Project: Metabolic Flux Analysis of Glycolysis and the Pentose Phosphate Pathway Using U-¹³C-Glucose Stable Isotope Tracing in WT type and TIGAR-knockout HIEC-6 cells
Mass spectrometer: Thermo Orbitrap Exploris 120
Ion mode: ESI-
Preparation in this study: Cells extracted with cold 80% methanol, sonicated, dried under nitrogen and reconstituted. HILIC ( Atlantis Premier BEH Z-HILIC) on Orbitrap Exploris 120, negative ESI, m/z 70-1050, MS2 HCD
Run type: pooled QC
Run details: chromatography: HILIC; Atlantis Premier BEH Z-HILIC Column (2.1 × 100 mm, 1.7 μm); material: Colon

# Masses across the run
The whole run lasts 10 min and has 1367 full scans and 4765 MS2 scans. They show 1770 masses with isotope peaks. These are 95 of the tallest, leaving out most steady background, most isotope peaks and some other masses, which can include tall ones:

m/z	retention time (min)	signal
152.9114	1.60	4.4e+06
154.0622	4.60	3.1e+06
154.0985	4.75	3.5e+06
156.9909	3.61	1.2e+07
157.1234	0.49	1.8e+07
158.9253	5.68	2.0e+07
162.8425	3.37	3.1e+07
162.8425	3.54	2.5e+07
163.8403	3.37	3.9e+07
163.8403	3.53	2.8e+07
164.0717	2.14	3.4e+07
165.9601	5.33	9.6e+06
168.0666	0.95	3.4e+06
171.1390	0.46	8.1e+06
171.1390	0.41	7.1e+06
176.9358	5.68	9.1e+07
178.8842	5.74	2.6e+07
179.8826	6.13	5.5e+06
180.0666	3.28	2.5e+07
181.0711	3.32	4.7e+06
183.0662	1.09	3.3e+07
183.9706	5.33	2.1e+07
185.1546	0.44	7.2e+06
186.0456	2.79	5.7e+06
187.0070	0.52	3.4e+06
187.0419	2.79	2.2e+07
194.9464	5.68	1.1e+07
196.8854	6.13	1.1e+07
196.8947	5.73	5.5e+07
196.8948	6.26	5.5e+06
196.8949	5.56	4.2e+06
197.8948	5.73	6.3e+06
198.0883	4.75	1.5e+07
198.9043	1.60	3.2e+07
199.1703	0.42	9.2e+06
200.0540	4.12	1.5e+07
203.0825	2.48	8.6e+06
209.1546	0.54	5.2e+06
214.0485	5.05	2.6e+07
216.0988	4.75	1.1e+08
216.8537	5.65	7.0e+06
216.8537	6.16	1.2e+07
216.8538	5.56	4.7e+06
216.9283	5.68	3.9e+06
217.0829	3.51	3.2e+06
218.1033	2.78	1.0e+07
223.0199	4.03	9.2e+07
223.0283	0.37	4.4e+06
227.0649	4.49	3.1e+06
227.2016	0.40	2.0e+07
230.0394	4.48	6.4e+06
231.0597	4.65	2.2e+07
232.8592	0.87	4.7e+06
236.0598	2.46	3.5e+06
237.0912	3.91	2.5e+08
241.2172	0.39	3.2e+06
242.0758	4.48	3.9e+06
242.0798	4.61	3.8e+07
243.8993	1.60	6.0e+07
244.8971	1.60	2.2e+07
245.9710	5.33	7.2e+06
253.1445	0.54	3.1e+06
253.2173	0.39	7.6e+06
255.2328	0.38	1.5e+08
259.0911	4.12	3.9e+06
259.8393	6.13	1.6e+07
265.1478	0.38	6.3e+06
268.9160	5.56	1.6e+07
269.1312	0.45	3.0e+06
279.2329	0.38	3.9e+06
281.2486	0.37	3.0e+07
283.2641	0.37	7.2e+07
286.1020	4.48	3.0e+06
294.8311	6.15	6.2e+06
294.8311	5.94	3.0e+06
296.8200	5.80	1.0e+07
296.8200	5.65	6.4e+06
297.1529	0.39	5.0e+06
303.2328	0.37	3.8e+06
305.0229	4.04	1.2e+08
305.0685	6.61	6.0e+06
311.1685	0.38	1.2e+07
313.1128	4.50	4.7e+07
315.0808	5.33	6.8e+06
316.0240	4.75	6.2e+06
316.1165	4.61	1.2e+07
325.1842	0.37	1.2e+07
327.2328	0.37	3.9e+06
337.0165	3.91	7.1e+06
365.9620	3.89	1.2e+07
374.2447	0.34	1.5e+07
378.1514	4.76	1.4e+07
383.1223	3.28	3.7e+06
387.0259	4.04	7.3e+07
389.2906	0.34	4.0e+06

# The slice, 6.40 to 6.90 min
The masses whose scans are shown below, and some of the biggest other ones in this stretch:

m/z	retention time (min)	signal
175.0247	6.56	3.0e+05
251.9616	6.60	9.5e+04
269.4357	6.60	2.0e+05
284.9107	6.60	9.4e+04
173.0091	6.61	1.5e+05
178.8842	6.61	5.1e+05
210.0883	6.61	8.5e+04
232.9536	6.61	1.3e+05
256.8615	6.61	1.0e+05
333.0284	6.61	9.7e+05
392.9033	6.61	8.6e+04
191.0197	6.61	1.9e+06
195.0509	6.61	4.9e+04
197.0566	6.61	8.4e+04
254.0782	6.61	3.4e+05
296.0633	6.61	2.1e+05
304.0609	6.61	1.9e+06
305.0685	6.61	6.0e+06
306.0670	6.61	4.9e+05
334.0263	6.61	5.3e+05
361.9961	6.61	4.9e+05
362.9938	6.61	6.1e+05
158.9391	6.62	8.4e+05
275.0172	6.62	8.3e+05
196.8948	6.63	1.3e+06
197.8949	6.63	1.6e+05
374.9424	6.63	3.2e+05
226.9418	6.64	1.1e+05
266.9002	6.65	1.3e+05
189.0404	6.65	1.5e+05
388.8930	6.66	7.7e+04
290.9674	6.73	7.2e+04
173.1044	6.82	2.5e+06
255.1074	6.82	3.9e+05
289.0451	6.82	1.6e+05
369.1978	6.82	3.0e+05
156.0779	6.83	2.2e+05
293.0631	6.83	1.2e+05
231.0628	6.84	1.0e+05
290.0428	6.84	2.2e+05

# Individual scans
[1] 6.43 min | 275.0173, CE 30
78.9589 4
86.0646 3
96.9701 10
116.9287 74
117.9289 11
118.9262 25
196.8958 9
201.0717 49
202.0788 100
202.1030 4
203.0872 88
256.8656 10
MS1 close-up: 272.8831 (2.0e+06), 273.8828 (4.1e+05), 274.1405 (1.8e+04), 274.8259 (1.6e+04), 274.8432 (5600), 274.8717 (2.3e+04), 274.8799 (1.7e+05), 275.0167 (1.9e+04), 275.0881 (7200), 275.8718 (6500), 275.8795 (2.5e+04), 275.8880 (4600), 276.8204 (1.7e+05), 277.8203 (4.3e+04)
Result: Composition C6H12O10P-; not identified further. Much of the strong signal is not assigned to this ion. The spectrum may be mixed.

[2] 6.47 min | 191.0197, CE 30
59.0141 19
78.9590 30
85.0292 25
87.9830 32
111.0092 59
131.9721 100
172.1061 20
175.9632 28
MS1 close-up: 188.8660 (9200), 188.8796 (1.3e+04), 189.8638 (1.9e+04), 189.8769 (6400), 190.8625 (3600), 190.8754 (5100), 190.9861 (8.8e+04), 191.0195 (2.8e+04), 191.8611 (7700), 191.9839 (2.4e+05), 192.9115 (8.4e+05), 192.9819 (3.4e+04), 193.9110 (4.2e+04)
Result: Composition C6H7O7-; not identified further. Much of the strong signal is not assigned to this ion. The spectrum may be mixed.

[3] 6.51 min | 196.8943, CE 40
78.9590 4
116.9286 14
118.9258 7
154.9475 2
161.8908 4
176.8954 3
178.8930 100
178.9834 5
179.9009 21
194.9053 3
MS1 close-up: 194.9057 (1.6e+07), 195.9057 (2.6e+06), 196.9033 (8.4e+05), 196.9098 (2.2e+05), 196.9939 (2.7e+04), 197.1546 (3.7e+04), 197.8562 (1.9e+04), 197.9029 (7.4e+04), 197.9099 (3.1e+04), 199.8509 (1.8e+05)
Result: Reads as inorganic or metal-containing ion. (p = 0.80) The spectrum may be mixed.

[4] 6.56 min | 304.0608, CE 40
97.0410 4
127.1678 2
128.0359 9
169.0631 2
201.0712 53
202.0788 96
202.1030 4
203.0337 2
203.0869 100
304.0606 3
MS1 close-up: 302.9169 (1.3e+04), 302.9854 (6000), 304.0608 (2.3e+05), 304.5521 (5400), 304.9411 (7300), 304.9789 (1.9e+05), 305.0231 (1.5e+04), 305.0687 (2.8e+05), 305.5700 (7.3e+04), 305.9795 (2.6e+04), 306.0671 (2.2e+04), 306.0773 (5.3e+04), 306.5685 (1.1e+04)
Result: C10H14N3O6S-; most likely C10H15N3O6S as [M-H]-. No structure assigned. (p = 0.88). Class: Carboxylic acids and derivatives. A better scan would help confirm this.
Peaks: 128.0359 C5H6NO3- loss of C5H8N2O3S; 304.0606 C10H14N3O6S- (precursor)

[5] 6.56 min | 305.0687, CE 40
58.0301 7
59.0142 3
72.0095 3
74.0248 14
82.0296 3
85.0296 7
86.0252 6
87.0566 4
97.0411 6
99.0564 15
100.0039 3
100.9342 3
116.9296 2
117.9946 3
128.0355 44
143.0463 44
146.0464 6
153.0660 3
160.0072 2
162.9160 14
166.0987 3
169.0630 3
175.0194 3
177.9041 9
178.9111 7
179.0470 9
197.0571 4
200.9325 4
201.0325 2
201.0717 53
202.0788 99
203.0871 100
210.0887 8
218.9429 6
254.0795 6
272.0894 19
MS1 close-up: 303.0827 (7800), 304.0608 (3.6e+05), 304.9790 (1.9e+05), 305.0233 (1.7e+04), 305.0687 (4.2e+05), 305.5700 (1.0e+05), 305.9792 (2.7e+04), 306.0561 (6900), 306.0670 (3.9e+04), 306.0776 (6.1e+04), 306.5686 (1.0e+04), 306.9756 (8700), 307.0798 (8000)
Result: Reads as multiply charged ion. Another ion of the same compound would help confirm this. (p = 0.90)

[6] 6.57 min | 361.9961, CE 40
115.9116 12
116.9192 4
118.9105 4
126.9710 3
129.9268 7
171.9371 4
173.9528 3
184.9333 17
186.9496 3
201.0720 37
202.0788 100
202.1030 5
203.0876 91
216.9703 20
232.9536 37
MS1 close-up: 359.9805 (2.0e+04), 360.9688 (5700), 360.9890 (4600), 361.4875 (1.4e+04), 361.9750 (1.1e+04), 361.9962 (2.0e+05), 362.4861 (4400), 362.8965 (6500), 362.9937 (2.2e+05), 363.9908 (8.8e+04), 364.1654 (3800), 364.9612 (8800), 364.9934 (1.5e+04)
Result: Reads as inorganic or metal-containing ion. (p = 0.80)

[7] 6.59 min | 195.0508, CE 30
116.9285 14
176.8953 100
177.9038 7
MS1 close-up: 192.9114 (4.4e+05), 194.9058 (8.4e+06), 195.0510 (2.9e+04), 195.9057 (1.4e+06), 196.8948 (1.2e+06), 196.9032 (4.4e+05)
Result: Tentative composition C6H11O7-. The spectrum may be mixed.

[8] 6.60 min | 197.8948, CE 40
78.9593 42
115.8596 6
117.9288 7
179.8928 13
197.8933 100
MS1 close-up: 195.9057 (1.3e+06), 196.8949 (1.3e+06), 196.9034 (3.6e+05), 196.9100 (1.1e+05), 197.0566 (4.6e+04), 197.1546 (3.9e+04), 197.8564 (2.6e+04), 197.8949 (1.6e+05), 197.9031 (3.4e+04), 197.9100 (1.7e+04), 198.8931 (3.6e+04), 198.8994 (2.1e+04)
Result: Reads as inorganic or metal-containing ion. (p = 0.65)

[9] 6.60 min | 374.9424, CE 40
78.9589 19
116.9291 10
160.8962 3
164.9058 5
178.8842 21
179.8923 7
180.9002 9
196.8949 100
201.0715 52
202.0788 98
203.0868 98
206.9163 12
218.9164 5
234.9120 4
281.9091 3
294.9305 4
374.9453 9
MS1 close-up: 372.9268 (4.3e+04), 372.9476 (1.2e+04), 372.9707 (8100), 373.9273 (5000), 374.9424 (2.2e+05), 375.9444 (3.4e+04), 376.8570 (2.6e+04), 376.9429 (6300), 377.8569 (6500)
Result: Reads as inorganic or metal-containing ion. (p = 0.65)

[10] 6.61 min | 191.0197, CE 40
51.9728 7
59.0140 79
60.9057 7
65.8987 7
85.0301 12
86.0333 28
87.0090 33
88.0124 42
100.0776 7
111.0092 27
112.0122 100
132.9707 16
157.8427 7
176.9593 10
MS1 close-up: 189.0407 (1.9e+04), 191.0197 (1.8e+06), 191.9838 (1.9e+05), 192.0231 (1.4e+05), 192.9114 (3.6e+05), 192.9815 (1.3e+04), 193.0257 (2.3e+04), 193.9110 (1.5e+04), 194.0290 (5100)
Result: Composition C6H7O7-; not identified further. Much of the strong signal is not assigned to this ion.

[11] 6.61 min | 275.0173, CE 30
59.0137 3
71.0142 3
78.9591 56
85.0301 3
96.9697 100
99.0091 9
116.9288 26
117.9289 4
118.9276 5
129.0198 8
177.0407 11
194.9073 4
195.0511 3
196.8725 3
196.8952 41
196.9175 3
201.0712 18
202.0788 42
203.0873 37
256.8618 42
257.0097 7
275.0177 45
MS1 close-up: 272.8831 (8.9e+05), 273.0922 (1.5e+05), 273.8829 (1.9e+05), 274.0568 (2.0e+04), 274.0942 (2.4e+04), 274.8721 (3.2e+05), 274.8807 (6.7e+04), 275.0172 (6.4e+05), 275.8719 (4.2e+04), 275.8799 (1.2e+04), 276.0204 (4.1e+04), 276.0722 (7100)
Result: Tentative composition C6H12O10P-. The call may need more than this one scan.

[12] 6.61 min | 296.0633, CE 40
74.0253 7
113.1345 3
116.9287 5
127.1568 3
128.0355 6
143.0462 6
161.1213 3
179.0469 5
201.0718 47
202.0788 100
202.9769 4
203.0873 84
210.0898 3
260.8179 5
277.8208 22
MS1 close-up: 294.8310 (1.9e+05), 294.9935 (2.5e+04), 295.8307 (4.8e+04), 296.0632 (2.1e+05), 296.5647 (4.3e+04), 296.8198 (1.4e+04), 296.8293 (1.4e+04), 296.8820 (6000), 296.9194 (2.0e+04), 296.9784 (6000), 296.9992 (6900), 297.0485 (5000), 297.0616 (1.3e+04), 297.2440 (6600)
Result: Unknown.

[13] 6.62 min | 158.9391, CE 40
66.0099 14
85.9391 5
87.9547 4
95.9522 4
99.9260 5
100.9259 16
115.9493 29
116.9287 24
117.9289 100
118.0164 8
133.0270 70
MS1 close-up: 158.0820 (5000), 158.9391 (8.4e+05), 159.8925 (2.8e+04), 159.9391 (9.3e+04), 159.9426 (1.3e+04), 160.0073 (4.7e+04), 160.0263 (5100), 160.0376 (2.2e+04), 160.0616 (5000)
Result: Reads as inorganic or metal-containing ion. (p = 0.80)

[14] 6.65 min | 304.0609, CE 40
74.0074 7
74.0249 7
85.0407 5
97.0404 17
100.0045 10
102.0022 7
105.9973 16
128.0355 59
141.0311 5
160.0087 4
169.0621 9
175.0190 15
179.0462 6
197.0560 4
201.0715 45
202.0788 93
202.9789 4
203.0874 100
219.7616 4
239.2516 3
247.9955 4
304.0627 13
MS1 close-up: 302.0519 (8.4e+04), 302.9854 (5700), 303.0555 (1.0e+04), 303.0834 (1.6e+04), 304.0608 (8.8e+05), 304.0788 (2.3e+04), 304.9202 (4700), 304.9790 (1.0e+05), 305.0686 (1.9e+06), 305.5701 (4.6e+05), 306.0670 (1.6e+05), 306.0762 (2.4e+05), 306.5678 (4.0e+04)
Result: C10H14N3O6S-; most likely C10H15N3O6S as [M-H]-. No structure assigned. (p = 0.88). Class: Carboxylic acids and derivatives. A better scan would help confirm this.
Peaks: 74.0074 C2H4NS-; 74.0249 C2H4NO2-; 85.0407 C3H5N2O-; 97.0404 C4H5N2O-; 100.0045 C3H2NO3-; 102.0022 C3H4NOS-; 105.9973 C2H4NO2S- loss of C8H10N2O4; 128.0355 C5H6NO3- loss of C5H8N2O3S; 141.0311 C5H5N2O3- loss of C5H9NO3S; 169.0621 C7H9N2O3- loss of C3H5NO3S; 175.0190 C5H7N2O3S- loss of C5H7NO3; 179.0462 C8H7N2O3- loss of C2H7NO3S; 197.0560 C8H9N2O4- loss of C2H5NO2S; 304.0627 C10H14N3O6S- (precursor)

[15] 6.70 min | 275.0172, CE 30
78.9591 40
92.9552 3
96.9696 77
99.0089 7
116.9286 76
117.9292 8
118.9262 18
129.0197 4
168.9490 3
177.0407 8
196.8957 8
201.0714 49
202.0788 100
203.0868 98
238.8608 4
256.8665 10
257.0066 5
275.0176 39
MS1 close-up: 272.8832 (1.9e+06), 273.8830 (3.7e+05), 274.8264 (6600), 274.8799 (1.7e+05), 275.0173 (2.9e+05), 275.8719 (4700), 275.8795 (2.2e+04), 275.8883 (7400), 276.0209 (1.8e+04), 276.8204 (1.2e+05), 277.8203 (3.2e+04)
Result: Composition C6H12O10P-; not identified further. Much of the strong signal is not assigned to this ion.

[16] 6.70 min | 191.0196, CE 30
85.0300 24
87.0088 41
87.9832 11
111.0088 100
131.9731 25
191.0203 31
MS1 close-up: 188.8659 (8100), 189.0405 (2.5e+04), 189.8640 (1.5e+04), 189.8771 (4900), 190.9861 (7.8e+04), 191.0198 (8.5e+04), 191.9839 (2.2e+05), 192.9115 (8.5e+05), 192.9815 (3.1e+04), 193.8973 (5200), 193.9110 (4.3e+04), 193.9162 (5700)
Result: Likely Citric acid, O=C(O)CC(O)(CC(=O)O)C(=O)O or a close isomer (C6H8O7, [M-H]-). (p = 0.73).
Chance of each structure for C6H8O7 [M-H]-: Citric acid, O=C(O)CC(O)(CC(=O)O)C(=O)O: 48%; 2-(dioxiran-3-ylmethyl)-2-hydroxybutanedioic acid, O=C(O)CC(O)(CC1OO1)C(=O)O: 9%; 2-(1-hydroperoxyethenyl)-2-hydroxybutanedioic acid, C=C(OO)C(O)(CC(=O)O)C(=O)O: 5%; something else: 38%
Peaks: 85.0300 C4H5O2- loss of C2H2O5; 87.0088 C3H3O3- loss of C3H4O4; 111.0088 C5H3O3- loss of CH4O4; 191.0203 C6H7O7- (precursor)

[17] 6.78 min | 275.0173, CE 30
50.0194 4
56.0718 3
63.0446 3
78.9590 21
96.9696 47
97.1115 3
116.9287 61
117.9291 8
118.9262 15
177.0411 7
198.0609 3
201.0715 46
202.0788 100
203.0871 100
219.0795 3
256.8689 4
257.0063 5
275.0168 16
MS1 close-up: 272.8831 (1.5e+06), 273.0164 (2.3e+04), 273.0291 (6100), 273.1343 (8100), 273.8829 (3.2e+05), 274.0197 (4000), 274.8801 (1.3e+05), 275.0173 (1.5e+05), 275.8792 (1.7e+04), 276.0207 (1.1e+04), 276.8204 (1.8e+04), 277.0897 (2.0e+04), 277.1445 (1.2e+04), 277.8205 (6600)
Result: Composition C6H12O10P-; not identified further. Much of the strong signal is not assigned to this ion.

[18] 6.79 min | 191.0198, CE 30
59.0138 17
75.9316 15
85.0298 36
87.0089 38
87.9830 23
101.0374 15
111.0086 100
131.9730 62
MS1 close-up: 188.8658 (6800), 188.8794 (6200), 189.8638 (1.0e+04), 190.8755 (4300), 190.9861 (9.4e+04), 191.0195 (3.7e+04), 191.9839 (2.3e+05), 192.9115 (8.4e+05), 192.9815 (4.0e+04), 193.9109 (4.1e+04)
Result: Tentatively Citric acid, O=C(O)CC(O)(CC(=O)O)C(=O)O (C6H8O7, [M-H]-). (p = 0.67) The spectrum may be mixed.
Chance of each structure for C6H8O7 [M-H]-: Citric acid, O=C(O)CC(O)(CC(=O)O)C(=O)O: 67%; 2-(1-hydroperoxyethenyl)-2-hydroxybutanedioic acid, C=C(OO)C(O)(CC(=O)O)C(=O)O: 7%; 2-[(3R)-3,5,5-trihydroxy-2-oxooxolan-3-yl]acetic acid, O=C(O)CC1(O)CC(O)(O)OC1=O: 5%; 2-(dioxiran-3-ylmethyl)-2-hydroxybutanedioic acid, O=C(O)CC(O)(CC1OO1)C(=O)O: 4%; something else: 17%
Peaks: 59.0138 C2H3O2- loss of C4H4O5; 85.0298 C4H5O2- loss of C2H2O5; 87.0089 C3H3O3- loss of C3H4O4; 111.0086 C5H3O3- loss of CH4O4

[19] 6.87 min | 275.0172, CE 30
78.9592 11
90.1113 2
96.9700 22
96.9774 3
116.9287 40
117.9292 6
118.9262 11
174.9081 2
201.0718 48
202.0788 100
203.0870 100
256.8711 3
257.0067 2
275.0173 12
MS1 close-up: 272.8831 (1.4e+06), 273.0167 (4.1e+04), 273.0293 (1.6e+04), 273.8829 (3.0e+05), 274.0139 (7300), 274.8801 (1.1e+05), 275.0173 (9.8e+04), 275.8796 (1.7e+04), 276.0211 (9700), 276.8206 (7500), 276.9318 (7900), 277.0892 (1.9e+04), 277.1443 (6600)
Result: Composition C6H12O10P-; not identified further. Much of the strong signal is not assigned to this ion. The spectrum may be mixed.

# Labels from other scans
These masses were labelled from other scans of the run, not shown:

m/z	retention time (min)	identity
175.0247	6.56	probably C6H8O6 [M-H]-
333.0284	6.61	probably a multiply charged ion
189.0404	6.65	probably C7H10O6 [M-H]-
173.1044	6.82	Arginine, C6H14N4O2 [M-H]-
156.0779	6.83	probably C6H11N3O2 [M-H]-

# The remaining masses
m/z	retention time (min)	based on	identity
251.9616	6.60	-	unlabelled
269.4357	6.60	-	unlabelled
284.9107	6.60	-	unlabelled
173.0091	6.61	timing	probably [M-H-H2O]- of the molecule that gives 191.0197 (likely Citric acid or an isomer)
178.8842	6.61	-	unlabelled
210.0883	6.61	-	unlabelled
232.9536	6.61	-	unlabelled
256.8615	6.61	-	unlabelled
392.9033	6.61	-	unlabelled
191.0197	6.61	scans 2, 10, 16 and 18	likely Citric acid or an isomer, C6H8O7 [M-H]-
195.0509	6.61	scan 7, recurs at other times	tentatively C6H11O7- (the spectrum may be mixed) (perhaps background, or a peak's tail)
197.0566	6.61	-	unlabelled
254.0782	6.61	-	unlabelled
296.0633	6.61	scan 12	unlabelled
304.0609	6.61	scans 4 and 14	probably C10H15N3O6S [M-H]-
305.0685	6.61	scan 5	probably a multiply charged ion
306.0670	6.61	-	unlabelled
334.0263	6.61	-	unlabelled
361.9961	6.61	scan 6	probably an inorganic or metal-containing ion
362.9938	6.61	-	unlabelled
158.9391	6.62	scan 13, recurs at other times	probably an inorganic or metal-containing ion (perhaps background, or a peak's tail)
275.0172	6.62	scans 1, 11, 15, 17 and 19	probably C6H12O10P- (the spectrum may be mixed)
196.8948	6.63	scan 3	probably an inorganic or metal-containing ion
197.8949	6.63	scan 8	probably an inorganic or metal-containing ion
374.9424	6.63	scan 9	probably an inorganic or metal-containing ion
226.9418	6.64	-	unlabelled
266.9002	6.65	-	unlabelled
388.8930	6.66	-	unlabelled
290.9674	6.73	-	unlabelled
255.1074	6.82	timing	probably [M-H+CH3COONa]- of the molecule that gives 173.1044 (Arginine)
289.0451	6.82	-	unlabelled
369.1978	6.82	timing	probably [2M+Na-2H]- of the molecule that gives 173.1044 (Arginine)
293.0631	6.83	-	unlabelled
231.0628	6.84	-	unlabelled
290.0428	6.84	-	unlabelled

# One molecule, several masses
- At 6.61 min, 2 masses probably come from one molecule, likely Citric acid or an isomer (C6H8O7): 191.0197 [M-H]- and 173.0091 [M-H-H2O]-.
- At 6.82 min, 3 masses probably come from one molecule, Arginine (C6H14N4O2): 173.1044 [M-H]-, 255.1074 [M-H+CH3COONa]- and 369.1978 [2M+Na-2H]-.